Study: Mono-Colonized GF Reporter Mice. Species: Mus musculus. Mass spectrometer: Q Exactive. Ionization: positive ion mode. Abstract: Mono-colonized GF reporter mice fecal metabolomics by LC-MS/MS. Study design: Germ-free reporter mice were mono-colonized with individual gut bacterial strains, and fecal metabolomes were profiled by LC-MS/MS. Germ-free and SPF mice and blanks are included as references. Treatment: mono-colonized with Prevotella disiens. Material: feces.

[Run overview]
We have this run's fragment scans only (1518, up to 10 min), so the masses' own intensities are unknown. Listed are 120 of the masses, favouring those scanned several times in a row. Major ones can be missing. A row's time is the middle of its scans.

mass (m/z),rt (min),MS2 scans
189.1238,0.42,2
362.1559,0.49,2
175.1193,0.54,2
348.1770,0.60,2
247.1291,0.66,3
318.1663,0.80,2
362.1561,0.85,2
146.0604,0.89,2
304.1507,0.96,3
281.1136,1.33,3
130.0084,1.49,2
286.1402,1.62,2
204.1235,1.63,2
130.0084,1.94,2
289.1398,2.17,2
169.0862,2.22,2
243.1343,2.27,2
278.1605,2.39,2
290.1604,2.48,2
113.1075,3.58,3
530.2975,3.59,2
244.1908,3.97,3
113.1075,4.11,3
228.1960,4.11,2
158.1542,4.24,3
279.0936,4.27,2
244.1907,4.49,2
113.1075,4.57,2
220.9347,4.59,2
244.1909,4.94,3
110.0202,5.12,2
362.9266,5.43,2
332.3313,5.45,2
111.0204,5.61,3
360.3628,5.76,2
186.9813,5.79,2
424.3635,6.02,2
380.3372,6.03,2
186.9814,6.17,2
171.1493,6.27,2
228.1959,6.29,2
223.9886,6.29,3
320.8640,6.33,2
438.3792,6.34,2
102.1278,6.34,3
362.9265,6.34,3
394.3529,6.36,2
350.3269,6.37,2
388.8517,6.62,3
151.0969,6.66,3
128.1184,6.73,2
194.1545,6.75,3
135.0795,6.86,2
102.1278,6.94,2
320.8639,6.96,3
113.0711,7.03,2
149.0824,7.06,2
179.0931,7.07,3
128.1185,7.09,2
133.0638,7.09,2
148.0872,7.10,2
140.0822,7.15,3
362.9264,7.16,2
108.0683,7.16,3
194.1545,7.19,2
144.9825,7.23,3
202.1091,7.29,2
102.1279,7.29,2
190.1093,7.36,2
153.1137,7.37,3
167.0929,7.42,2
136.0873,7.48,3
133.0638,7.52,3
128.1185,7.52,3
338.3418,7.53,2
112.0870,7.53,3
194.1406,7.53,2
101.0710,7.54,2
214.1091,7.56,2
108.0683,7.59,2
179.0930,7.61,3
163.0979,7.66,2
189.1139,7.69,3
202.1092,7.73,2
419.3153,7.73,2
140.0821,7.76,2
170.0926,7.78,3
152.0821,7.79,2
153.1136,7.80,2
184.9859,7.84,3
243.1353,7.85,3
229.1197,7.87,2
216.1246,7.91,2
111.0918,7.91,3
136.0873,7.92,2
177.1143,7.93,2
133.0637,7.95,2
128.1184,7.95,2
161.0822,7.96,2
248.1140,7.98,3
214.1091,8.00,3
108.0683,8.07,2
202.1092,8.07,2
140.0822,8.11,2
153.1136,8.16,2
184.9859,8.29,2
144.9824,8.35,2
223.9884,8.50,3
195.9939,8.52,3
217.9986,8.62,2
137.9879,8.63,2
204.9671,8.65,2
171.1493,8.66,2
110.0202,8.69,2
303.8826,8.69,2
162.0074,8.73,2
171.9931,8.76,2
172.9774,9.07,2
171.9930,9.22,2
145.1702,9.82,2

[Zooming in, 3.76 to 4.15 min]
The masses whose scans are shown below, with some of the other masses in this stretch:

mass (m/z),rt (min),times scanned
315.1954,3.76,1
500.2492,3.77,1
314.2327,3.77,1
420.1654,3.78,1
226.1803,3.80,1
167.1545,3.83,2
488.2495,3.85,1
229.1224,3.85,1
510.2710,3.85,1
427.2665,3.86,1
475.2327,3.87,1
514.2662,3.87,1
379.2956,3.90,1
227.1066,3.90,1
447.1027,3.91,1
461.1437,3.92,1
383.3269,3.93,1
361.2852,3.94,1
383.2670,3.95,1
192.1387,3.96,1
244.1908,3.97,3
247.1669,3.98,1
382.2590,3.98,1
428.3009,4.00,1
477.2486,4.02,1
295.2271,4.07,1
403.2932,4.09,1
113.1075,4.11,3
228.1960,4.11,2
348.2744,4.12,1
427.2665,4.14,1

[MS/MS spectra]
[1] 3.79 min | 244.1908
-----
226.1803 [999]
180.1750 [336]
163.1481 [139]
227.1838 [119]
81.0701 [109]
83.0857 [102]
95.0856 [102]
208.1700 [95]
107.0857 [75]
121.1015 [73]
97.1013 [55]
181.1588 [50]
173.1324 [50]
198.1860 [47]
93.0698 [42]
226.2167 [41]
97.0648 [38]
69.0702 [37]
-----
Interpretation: Likely formula C13H25NO3 ([M+H]+, ion C13H26NO3+). (p = 0.98). Class: Fatty Acyls.
Peaks:
- 226.1803: C13H24NO2+ (H2O lost)
- 208.1700: C13H22NO+ (2 H2O lost)
- 198.1860: C12H24NO+ (CH2O2 lost)
- 181.1588: C12H21O+ (CH5NO2 lost)
- 180.1750: C12H22N+ (CH2O2 + H2O lost)
- 173.1324: C13H17+
- 163.1481: C12H19+
- 121.1015: C9H13+
- 107.0857: C8H11+
- 97.1013: C7H13+
- 95.0856: C7H11+
- 93.0698: C7H9+
- 83.0857: C6H11+
- 81.0701: C6H9+
Structure candidates for C13H25NO3 [M+H]+, most likely first:
- 0.21 13-amino-13-oxotridecanoic acid, NC(=O)CCCCCCCCCCCC(=O)O (in silico)
- 0.79 something else

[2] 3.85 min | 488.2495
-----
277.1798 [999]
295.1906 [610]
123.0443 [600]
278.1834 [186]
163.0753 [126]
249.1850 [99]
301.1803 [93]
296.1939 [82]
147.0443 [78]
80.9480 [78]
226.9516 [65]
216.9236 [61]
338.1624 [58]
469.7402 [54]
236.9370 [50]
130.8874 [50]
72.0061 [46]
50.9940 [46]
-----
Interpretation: Likely formula C23H34O10 ([M+NH4]+, ion C23H38NO10+). (p = 0.96).
Peaks:
- 295.1906: C17H27O4+
- 277.1798: C17H25O3+
- 249.1850: C16H25O2+
- 163.0753: C10H11O2+
- 147.0443: C9H7O2+
- 123.0443: C7H7O2+

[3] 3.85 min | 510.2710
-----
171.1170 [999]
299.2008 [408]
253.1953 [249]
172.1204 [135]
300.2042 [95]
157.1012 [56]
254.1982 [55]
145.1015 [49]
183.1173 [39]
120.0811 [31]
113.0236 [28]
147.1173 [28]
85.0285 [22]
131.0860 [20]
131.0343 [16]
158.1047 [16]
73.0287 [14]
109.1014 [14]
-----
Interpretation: Tentative composition C26H40NO9+. (p = 0.58).
Peaks:
- 299.2008: C20H27O2+
- 253.1953: C19H25+
- 171.1170: C13H15+
- 157.1012: C12H13+
- 145.1015: C11H13+

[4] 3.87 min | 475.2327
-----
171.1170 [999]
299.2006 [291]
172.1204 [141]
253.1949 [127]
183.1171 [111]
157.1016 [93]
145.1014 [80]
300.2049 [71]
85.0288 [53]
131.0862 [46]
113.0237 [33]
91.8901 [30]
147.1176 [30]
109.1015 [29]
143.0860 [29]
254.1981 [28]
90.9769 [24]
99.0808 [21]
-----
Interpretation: Likely formula C26H34O8 ([M+H]+, ion C26H35O8+). (p = 0.90).
Peaks:
- 299.2006: C20H27O2+
- 253.1949: C19H25+
- 183.1171: C14H15+
- 171.1170: C13H15+
- 157.1016: C12H13+
- 145.1014: C11H13+
- 131.0862: C10H11+
- 85.0288: C4H5O2+

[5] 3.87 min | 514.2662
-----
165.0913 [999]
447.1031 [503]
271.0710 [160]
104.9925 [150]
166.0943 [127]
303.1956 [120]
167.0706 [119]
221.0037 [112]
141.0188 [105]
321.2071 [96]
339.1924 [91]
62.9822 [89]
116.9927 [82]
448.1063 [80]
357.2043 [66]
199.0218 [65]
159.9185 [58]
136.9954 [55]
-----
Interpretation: Likely formula C25H36O10 ([M+NH4]+, ion C25H40NO10+). (p = 0.91). Class: Organooxygen compounds. This scan alone may not settle the call.
Peaks:
- 321.2071: C19H29O4+
- 303.1956: C19H27O3+
- 167.0706: C9H11O3+
- 165.0913: C10H13O2+
- 141.0188: C6H5O4+
Structure candidates for C25H36O10 [M+NH4]+, most likely first:
- 0.15 alpha-CMBHC glucuronide, Cc1c(C)c2c(c(C)c1OC1OC(C(=O)O)C(O)C(O)C1O)CCC(C)(CCCC(C)C(=O)O)O2
- 0.85 something else

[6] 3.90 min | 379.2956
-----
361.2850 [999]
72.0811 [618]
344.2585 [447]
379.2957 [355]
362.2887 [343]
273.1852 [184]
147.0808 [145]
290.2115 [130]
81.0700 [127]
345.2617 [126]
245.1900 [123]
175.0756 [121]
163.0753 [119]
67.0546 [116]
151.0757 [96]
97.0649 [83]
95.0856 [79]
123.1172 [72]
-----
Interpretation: Likely formula C22H38N2O3 ([M+H]+, ion C22H39N2O3+). (p = 0.88).
Peaks:
- 379.2957: precursor
- 361.2850: C22H37N2O2+ (H2O lost)
- 344.2585: C22H34NO2+ (H2O + NH3 lost)
- 290.2115: C18H28NO2+ (C4H11NO lost)
- 245.1900: C17H25O+
- 175.0756: C11H11O2+
- 163.0753: C10H11O2+
- 151.0757: C9H11O2+
- 147.0808: C10H11O+
- 123.1172: C9H15+
- 97.0649: C6H9O+
- 95.0856: C7H11+
- 81.0700: C6H9+
- 72.0811: C4H10N+
- 67.0546: C5H7+

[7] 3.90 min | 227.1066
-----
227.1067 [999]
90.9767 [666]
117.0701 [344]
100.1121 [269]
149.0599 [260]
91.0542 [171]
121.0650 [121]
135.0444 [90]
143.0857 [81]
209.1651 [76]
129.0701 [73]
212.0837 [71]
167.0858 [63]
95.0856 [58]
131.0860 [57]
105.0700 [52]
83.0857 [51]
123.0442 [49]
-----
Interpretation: Likely formula C15H14O2 ([M+H]+, ion C15H15O2+). (p = 0.73).
Peaks:
- 227.1067: precursor
- 212.0837: C14H12O2+•
- 167.0858: C13H11+ (C2H4O2 lost)
- 149.0599: C9H9O2+ (C6H6 lost)
- 143.0857: C11H11+ (C4H4O2 lost)
- 135.0444: C8H7O2+ (C7H8 lost)
- 131.0860: C10H11+ (C5H4O2 lost)
- 129.0701: C10H9+ (C5H6O2 lost)
- 123.0442: C7H7O2+
- 121.0650: C8H9O+
- 117.0701: C9H9+
- 105.0700: C8H9+
- 95.0856: C7H11+
- 91.0542: C7H7+
Structure candidates for C15H14O2 [M+H]+, most likely first:
- 0.47 Pinosylvin methyl ether, COc1cc(O)cc(C=Cc2ccccc2)c1
- 0.53 something else

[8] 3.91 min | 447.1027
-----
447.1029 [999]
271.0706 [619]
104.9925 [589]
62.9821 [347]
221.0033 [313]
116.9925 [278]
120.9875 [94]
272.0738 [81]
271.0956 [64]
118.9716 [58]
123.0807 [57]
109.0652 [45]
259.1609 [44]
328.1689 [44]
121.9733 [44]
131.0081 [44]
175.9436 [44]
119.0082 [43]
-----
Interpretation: Precursor loses C6H8O6 to 271.0706. Fragments with one fitting formula: 123.0807 C8H11O+, 109.0652 C7H9O+.

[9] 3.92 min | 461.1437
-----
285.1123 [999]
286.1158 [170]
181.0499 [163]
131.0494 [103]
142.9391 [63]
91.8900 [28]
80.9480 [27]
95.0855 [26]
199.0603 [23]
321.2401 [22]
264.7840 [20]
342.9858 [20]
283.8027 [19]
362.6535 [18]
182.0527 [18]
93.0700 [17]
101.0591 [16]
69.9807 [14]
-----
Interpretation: Likely formula C23H24O10 ([M+H]+, ion C23H25O10+). (p = 0.72). Class: Flavonoids.
Peaks:
- 285.1123: C17H17O4+
- 181.0499: C9H9O4+
- 131.0494: C9H7O+

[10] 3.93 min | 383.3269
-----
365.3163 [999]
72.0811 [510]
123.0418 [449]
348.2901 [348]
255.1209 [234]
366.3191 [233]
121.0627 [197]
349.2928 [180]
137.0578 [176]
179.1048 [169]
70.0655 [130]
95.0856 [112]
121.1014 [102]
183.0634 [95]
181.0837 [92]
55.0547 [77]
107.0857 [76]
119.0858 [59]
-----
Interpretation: Tentative composition C22H43N2O3+. This scan alone may not settle the call. (p = 0.81).
Peaks:
- 365.3163: C22H41N2O2+ (H2O lost)
- 348.2901: C22H38NO2+ (H2O + NH3 lost)
- 121.1014: C9H13+
- 119.0858: C9H11+
- 107.0857: C8H11+
- 95.0856: C7H11+
- 72.0811: C4H10N+
- 70.0655: C4H8N+
- 55.0547: C4H7+

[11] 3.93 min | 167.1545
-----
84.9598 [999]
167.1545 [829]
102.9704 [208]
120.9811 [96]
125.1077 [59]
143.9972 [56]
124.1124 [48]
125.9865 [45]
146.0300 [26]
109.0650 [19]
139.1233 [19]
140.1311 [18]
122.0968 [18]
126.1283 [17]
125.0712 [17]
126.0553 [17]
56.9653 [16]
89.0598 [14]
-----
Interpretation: Tentative composition C10H19N2+. The call may need more than this one scan. Some main peaks are unassigned, so the spectrum may be mixed.

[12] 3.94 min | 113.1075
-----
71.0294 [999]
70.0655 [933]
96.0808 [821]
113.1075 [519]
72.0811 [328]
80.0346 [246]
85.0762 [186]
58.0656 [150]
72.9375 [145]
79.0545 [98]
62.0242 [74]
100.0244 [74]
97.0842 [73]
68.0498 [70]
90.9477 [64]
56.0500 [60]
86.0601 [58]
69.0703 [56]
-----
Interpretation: Ion formula C6H13N2+; adduct and structure open. (p = 1.00).
Peaks:
- 113.1075: precursor
- 96.0808: C6H10N+ (NH3 lost)
- 85.0762: C4H9N2+ (C2H4 lost)
- 72.0811: C4H10N+ (C2H3N lost)
- 70.0655: C4H8N+ (C2H5N lost)
- 69.0703: C5H9+ (CH4N2 lost)
- 68.0498: C4H6N+ (C2H7N lost)
- 58.0656: C3H8N+ (C3H5N lost)
- 56.0500: C3H6N+ (C3H7N lost)

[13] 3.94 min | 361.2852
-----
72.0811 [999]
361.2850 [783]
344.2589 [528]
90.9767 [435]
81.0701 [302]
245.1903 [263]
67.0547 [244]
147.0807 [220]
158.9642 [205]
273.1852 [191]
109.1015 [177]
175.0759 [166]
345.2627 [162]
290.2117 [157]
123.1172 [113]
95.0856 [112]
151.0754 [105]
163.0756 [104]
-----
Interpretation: Appears at about the same time as scan 6, and together they fit one molecule, C22H38N2O3, as [M+H]+ there and [M+H-H2O]+ here. So this ion is probably C22H37N2O2+.
Peaks:
- 361.2850: precursor
- 344.2589: C22H34NO2+ (NH3 lost)
- 290.2117: C18H28NO2+ (C4H9N lost)
- 273.1852: C18H25O2+ (C4H12N2 lost)
- 245.1903: C17H25O+
- 175.0759: C11H11O2+
- 163.0756: C10H11O2+
- 151.0754: C9H11O2+
- 147.0807: C10H11O+
- 123.1172: C9H15+
- 109.1015: C8H13+
- 95.0856: C7H11+
- 81.0701: C6H9+
- 72.0811: C4H10N+
- 67.0547: C5H7+

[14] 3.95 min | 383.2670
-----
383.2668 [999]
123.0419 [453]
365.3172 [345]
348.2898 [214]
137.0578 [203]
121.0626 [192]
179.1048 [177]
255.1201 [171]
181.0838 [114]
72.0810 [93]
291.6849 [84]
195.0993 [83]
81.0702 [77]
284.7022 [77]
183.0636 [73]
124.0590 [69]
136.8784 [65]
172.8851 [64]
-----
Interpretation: Tentative composition C22H36N2NaO2+. Another ion of the same compound would help confirm this.

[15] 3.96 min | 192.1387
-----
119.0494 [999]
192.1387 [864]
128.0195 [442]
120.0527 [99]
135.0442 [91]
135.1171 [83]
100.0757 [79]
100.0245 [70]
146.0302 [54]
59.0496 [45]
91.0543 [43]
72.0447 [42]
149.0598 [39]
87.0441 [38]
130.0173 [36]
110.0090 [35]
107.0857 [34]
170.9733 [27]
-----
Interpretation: Ion formula C12H18NO+; adduct and structure open. (p = 1.00). Class: Benzene and substituted derivatives.
Peaks:
- 192.1387: precursor
- 135.1171: C10H15+ (C2H3NO lost)
- 119.0494: C8H7O+ (C4H11N lost)
- 100.0757: C5H10NO+ (C7H8 lost)
- 91.0543: C7H7+
- 72.0447: C3H6NO+
- 59.0496: C3H7O+

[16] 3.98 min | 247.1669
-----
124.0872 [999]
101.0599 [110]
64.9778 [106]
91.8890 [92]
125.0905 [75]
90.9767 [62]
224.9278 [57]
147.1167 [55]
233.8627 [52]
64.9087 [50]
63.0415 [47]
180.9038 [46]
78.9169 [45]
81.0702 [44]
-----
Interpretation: Ion formula C12H19N6+; adduct and structure open. (p = 0.92).
Peaks:
- 124.0872: C6H10N3+
- 81.0702: C6H9+

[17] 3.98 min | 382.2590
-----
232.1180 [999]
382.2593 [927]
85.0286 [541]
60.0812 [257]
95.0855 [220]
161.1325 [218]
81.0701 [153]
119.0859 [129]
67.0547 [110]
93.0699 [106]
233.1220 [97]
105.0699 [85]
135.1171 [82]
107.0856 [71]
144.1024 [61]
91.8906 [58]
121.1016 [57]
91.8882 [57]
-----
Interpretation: Level 3: CAR 14:3;O | C21H35NO5 | [M+H]+. The places of the oxygens and of any double bond are not determined.
Peaks:
- 382.2593: precursor
- 232.1180: C10H18NO5+
- 161.1325: C12H17+
- 144.1024: C7H14NO2+
- 135.1171: C10H15+
- 121.1016: C9H13+
- 119.0859: C9H11+
- 107.0856: C8H11+
- 105.0699: C8H9+
- 95.0855: C7H11+
- 93.0699: C7H9+
- 85.0286: C4H5O2+
- 81.0701: C6H9+
- 67.0547: C5H7+
- 60.0812: C3H10N+

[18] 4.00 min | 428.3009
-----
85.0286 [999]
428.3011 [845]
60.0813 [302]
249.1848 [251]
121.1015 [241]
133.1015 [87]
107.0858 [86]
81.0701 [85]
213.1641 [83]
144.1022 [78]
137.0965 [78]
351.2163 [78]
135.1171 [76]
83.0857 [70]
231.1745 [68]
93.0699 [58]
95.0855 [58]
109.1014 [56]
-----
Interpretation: Fragments are those of a acylcarnitine. Mass fits CAR 16:2;O2, C23H41NO6, as [M+H]+.
Peaks:
- 428.3011: precursor
- 351.2163: C20H31O5+
- 249.1848: C16H25O2+
- 231.1745: C16H23O+
- 213.1641: C16H21+
- 144.1022: C7H14NO2+
- 137.0965: C9H13O+
- 135.1171: C10H15+
- 133.1015: C10H13+
- 121.1015: C9H13+
- 109.1014: C8H13+
- 107.0858: C8H11+
- 95.0855: C7H11+
- 93.0699: C7H9+
- 85.0286: C4H5O2+
- 83.0857: C6H11+
- 81.0701: C6H9+
- 60.0813: C3H10N+

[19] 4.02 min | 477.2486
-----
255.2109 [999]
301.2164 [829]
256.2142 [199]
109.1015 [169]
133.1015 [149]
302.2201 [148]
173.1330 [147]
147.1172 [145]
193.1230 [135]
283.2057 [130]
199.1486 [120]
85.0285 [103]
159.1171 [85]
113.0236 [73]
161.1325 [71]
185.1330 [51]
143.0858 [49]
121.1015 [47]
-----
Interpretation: Ion formula C26H37O8+; adduct and structure open. (p = 0.96).
Peaks:
- 301.2164: C20H29O2+
- 283.2057: C20H27O+
- 255.2109: C19H27+
- 199.1486: C15H19+
- 193.1230: C12H17O2+
- 185.1330: C14H17+
- 173.1330: C13H17+
- 161.1325: C12H17+
- 159.1171: C12H15+
- 147.1172: C11H15+
- 143.0858: C11H11+
- 133.1015: C10H13+
- 121.1015: C9H13+
- 113.0236: C5H5O3+
- 109.1015: C8H13+
- 85.0285: C4H5O2+

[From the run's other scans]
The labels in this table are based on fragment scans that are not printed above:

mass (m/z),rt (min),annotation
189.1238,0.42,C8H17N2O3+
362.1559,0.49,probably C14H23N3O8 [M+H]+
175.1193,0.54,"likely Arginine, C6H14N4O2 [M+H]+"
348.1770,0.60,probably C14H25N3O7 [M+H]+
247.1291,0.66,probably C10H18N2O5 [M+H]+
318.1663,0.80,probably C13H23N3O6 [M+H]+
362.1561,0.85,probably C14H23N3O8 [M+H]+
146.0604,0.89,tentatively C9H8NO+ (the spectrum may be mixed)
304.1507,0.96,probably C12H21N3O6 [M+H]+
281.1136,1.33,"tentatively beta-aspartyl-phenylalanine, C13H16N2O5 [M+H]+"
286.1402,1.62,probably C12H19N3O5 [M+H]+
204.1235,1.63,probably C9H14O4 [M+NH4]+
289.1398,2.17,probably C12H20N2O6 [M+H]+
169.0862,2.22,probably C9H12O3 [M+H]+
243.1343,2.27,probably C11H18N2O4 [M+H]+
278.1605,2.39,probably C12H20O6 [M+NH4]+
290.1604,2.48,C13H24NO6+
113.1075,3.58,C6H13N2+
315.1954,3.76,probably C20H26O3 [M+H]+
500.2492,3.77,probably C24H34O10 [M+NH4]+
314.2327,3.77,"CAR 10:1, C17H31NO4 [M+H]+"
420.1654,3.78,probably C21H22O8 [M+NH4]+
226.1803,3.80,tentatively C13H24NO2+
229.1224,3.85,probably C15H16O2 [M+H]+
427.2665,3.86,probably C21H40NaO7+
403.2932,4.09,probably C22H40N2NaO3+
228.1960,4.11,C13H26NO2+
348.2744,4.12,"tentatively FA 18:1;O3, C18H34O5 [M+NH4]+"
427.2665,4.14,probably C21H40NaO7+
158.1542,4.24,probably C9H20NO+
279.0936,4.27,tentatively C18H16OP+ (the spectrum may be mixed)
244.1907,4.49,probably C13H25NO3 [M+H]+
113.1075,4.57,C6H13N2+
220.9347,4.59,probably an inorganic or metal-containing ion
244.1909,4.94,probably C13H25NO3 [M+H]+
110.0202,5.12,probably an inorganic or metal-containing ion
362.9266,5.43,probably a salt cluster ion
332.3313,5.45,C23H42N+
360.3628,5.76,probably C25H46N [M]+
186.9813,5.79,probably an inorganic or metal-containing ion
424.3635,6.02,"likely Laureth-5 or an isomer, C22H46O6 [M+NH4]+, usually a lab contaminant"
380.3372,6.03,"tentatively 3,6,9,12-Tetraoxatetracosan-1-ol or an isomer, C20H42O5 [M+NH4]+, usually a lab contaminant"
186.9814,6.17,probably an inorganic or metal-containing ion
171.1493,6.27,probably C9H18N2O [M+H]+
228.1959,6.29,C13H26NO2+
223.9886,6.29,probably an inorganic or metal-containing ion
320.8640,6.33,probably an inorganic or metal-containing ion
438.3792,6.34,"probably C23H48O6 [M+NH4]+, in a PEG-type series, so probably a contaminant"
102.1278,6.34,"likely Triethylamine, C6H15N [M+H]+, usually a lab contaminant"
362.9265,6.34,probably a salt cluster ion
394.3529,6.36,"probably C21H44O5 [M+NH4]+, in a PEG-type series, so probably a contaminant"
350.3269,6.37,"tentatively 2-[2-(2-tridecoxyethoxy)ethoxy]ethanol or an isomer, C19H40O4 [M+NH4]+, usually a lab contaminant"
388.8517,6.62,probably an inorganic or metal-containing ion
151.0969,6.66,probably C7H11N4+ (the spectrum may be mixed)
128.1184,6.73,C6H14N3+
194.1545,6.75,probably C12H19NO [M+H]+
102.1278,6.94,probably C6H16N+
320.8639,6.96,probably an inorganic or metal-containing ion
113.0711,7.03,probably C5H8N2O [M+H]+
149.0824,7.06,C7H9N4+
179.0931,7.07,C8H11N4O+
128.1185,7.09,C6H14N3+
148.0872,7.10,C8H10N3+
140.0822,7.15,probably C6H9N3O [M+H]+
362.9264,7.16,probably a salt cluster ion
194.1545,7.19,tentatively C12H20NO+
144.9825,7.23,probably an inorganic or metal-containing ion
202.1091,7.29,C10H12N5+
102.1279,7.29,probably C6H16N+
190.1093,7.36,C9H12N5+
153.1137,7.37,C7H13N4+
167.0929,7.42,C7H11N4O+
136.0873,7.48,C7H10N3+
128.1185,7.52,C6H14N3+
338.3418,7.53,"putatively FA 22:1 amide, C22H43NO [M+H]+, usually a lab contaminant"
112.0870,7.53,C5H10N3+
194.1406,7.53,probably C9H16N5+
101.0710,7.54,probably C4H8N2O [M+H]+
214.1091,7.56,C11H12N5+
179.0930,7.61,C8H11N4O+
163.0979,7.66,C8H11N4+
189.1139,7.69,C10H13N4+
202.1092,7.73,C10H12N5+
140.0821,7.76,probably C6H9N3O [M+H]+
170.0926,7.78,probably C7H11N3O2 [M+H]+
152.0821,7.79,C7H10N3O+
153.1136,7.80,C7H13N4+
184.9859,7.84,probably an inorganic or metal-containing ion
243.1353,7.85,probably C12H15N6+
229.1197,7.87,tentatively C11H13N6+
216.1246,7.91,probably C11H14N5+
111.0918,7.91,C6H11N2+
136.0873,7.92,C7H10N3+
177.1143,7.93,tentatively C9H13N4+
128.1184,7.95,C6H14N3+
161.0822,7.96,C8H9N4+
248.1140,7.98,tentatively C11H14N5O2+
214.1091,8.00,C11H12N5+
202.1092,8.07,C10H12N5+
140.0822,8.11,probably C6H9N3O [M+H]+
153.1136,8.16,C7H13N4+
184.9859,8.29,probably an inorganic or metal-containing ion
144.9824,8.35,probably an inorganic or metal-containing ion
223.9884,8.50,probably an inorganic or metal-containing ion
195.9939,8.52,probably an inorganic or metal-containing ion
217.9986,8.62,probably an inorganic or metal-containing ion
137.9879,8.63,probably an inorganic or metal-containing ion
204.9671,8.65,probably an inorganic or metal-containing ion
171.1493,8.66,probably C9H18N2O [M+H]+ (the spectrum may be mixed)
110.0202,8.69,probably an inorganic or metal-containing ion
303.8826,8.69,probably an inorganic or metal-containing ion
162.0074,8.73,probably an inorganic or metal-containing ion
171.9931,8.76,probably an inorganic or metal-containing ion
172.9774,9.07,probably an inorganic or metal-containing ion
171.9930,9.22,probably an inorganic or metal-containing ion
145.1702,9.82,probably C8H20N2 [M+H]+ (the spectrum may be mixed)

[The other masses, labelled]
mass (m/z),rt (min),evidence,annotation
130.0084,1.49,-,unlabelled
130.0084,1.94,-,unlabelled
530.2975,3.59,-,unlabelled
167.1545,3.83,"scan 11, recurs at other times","tentatively C10H19N2+ (the spectrum may be mixed) (perhaps background, or a peak's tail)"
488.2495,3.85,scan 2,probably C23H34O10 [M+NH4]+
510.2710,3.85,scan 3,tentatively C26H40NO9+
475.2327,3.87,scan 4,probably C26H34O8 [M+H]+
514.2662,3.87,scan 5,probably C25H36O10 [M+NH4]+
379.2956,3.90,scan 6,probably C22H38N2O3 [M+H]+
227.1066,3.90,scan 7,probably C15H14O2 [M+H]+
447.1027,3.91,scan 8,unlabelled
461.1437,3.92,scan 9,probably C23H24O10 [M+H]+
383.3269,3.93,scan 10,tentatively C22H43N2O3+
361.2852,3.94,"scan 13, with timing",probably [M+H-H2O]+ of the molecule that gives 379.2956 (C22H38N2O3)
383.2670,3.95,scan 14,tentatively C22H36N2NaO2+
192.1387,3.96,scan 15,C12H18NO+
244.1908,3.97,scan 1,probably C13H25NO3 [M+H]+
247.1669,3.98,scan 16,C12H19N6+
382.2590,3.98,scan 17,"CAR 14:3;O, C21H35NO5 [M+H]+"
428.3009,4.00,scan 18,"CAR 16:2;O2, C23H41NO6 [M+H]+"
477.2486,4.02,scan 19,C26H37O8+
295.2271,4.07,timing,probably [M+H-2H2O]+ of the molecule that gives 348.2744 (tentatively FA 18:1;O3)
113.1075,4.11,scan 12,C6H13N2+
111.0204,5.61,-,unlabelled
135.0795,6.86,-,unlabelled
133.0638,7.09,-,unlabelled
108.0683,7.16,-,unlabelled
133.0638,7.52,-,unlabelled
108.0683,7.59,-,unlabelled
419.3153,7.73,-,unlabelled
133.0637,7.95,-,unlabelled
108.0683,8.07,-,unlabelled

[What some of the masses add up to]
- At 3.90 min, 2 masses probably come from one molecule, C22H38N2O3: 379.2956 [M+H]+ and 361.2852 [M+H-H2O]+.
- At 4.12 min, 2 masses probably come from one molecule, tentatively FA 18:1;O3 (C18H34O5): 348.2744 [M+NH4]+ and 295.2271 [M+H-2H2O]+.